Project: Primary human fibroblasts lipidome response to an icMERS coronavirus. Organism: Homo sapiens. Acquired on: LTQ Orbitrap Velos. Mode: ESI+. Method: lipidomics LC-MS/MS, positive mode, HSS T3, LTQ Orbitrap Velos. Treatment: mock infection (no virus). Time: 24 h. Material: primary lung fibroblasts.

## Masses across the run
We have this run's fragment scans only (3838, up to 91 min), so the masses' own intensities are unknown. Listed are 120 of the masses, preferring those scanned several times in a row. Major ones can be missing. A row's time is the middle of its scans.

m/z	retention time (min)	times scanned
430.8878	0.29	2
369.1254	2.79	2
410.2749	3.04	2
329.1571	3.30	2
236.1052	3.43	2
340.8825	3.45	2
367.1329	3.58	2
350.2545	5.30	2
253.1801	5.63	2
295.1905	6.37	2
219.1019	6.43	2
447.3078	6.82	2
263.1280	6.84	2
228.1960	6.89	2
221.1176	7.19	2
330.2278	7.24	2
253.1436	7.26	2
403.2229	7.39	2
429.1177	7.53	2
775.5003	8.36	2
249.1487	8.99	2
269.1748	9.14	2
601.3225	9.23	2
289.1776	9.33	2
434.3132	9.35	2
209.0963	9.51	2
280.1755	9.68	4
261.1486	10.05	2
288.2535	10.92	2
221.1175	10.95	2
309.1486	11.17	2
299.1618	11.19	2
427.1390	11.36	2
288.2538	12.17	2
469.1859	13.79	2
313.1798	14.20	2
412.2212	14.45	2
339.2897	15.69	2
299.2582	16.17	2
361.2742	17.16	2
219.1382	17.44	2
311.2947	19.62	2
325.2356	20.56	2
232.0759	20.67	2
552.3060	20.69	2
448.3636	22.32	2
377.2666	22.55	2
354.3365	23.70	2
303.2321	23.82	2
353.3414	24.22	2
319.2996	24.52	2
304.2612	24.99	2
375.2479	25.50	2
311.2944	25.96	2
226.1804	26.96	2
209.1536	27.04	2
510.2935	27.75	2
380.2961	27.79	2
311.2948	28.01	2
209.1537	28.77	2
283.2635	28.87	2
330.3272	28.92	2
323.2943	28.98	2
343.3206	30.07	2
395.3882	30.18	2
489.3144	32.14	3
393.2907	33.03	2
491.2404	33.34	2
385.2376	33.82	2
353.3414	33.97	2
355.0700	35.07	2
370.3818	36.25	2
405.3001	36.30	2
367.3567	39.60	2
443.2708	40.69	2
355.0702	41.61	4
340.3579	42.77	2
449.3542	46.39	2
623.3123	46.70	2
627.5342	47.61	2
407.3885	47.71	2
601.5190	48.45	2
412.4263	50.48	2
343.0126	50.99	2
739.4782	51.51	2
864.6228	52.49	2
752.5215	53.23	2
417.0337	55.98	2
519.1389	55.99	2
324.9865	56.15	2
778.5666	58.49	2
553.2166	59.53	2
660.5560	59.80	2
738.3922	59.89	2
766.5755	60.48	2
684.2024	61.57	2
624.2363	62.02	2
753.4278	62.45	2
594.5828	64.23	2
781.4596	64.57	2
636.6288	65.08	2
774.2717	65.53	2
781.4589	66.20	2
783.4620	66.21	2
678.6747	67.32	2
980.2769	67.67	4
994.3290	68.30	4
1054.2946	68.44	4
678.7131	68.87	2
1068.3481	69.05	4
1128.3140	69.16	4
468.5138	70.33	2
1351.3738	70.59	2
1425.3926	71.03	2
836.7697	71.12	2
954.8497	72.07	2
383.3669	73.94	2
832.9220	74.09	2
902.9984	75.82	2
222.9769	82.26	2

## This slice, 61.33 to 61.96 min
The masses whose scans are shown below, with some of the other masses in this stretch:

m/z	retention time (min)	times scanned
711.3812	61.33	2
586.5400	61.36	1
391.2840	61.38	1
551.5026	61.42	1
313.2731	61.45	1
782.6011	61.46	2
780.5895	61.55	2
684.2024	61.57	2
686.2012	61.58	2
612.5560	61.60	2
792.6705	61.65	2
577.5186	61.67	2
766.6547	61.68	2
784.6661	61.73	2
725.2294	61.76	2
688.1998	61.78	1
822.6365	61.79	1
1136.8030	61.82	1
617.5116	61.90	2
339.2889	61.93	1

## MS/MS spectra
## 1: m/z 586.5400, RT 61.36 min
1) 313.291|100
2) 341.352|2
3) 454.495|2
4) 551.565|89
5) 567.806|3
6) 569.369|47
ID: Ion formula probably C35H72NO5+. This scan alone may not settle the call. Much of the strong signal is not assigned to this ion.

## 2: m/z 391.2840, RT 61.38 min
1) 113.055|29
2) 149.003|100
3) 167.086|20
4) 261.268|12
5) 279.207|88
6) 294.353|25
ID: Ion formula probably C24H39O4+. Much of the strong signal is not assigned to this ion.

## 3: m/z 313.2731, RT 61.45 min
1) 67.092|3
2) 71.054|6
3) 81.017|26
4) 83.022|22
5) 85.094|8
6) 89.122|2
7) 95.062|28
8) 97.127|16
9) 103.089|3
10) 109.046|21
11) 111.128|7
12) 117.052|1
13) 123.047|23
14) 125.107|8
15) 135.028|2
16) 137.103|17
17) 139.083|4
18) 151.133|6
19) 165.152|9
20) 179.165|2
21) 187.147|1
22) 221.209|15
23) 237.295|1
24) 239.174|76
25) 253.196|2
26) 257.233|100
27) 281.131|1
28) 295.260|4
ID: Ion formula C19H37O3+; adduct and structure open. This scan alone may not settle the call. Much of the strong signal is not assigned to this ion.

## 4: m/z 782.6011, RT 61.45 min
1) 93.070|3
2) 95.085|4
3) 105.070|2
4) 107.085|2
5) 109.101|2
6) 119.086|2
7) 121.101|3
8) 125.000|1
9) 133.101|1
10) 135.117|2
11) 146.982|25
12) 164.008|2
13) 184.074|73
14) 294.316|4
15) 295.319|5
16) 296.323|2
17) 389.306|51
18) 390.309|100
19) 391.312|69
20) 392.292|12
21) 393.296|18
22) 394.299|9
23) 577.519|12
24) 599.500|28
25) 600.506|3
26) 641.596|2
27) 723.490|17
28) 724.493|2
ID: Ion formula probably C45H85NO7P+. This scan alone may not settle the call.
Assigned peaks: 184.074 = C5H15NO4P+ | 389.306 = C25H41O3+ | 392.292 = C20H43NO4P+ | 577.519 = C37H69O4+ | 599.500 = C39H67O4+

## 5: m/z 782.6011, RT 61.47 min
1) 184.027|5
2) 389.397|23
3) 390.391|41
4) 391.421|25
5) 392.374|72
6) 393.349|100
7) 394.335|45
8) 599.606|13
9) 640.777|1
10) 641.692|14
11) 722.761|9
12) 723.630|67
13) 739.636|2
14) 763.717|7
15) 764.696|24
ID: Ion formula probably C45H85NO7P+. This scan alone may not settle the call.

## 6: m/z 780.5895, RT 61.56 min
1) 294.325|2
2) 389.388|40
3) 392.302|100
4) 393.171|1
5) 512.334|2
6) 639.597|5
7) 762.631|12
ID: Ion formula probably C45H83NO7P+.

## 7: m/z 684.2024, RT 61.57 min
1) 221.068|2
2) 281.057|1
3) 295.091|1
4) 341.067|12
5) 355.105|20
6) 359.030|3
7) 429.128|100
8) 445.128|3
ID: Likely siloxane background ion. This scan alone may not settle the call.

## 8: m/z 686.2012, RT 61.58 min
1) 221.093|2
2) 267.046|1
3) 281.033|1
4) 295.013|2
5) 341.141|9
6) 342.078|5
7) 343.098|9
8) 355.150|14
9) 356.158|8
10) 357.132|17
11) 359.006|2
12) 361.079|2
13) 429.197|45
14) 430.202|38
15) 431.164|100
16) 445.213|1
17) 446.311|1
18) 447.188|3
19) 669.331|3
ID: Likely siloxane background ion. This scan alone may not settle the call.

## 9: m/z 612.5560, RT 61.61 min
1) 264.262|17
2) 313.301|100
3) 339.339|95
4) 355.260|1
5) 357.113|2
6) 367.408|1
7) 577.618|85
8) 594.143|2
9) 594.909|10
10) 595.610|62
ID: Ion formula C37H74NO5+; adduct and structure open. This scan alone may not settle the call. Much of the strong signal is not assigned to this ion.

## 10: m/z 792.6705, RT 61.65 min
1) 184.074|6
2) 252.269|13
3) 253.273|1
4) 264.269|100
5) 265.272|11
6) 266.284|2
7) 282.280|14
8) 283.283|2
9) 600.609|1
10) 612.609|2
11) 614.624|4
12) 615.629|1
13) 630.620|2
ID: Tentatively the lipid HexCer 42:2;O2 (C48H91NO8, [M+H-H2O]+).
Assigned peaks: 252.269 = C17H34N+ | 264.269 = C18H34N+ | 282.280 = C18H36NO+ | 614.624 = C42H80NO+

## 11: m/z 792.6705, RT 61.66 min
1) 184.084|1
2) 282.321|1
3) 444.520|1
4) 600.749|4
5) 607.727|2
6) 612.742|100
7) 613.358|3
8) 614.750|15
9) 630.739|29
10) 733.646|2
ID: Ion formula C48H90NO7+; adduct and structure open. This scan alone may not settle the call. Much of the strong signal is not assigned to this ion.

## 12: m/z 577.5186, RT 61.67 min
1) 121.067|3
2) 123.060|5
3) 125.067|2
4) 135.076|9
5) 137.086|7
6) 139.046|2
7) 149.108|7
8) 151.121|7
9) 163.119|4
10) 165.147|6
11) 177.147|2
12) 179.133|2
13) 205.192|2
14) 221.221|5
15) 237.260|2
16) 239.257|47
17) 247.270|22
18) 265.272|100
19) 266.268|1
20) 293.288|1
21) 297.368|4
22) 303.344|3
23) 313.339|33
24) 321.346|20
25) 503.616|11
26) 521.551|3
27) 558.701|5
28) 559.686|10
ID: Ion formula C37H69O4+; adduct and structure open. This scan alone may not settle the call. Much of the strong signal is not assigned to this ion.

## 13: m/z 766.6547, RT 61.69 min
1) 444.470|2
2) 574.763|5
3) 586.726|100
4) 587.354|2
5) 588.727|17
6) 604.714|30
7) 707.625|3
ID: Ion formula C46H88NO7+; adduct and structure open. This scan alone may not settle the call. Much of the strong signal is not assigned to this ion.

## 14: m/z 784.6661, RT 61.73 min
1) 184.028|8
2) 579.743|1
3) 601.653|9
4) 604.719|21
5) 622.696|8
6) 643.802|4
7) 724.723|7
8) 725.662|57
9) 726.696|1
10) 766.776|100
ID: Ion formula probably C46H90NO8+. Much of the strong signal is not assigned to this ion.

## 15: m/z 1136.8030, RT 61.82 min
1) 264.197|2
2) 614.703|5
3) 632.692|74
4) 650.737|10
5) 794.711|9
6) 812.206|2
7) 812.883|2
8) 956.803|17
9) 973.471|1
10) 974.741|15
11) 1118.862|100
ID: Ion formula probably C60H114NO18+. Another ion of the same compound would help confirm this.

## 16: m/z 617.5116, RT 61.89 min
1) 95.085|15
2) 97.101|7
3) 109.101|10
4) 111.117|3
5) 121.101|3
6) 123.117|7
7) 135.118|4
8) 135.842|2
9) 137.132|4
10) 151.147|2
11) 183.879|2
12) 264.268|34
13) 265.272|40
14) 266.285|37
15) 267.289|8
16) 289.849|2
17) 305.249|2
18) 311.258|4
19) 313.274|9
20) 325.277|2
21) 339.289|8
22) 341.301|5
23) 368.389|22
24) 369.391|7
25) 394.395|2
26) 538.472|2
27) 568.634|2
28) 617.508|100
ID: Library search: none. No formula scored well. Fragments with one fitting formula: 151.147 C11H19+, 137.132 C10H17+, 135.118 C10H15+, 123.117 C9H15+, 121.101 C9H13+, 111.117 C8H15+, 109.101 C8H13+, 97.101 C7H13+, 95.085 C7H11+.

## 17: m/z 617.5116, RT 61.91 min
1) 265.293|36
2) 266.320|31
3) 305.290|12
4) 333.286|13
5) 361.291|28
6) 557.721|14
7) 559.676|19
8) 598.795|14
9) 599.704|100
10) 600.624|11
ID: Ion formula C37H70NaO5+; adduct and structure open. This scan alone may not settle the call.

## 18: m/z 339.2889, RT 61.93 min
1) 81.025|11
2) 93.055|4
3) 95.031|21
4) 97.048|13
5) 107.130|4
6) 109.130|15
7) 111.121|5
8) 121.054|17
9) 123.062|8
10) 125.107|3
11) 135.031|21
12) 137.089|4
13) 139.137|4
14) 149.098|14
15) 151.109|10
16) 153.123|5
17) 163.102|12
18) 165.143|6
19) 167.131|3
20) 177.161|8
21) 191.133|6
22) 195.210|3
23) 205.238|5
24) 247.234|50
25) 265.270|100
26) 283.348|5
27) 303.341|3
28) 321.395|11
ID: Ion formula C21H39O3+; adduct and structure open. This scan alone may not settle the call. Much of the strong signal is not assigned to this ion.

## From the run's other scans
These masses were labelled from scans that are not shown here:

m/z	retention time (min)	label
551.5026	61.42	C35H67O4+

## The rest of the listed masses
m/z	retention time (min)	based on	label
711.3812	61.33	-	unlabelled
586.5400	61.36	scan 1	tentatively C35H72NO5+ (the spectrum may be mixed)
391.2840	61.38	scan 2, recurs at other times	tentatively C24H39O4+ (the spectrum may be mixed) (perhaps background, or a peak's tail)
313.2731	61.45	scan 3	probably C19H37O3+ (the spectrum may be mixed)
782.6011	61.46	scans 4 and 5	tentatively C45H85NO7P+
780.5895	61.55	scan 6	tentatively C45H83NO7P+
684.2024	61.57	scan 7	probably a siloxane background ion
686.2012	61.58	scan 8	probably a siloxane background ion
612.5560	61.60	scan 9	probably C37H74NO5+ (the spectrum may be mixed)
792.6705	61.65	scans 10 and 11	tentatively HexCer 42:2;O2, C48H91NO8 [M+H-H2O]+
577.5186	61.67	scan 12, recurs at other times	probably C37H69O4+ (the spectrum may be mixed) (perhaps background, or a peak's tail)
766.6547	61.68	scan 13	probably C46H88NO7+ (the spectrum may be mixed)
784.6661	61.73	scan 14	tentatively C46H90NO8+ (the spectrum may be mixed)
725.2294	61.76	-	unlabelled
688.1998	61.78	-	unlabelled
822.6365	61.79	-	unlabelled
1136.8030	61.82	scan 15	tentatively C60H114NO18+
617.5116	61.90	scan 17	probably C37H70NaO5+
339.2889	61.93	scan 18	probably C21H39O3+ (the spectrum may be mixed)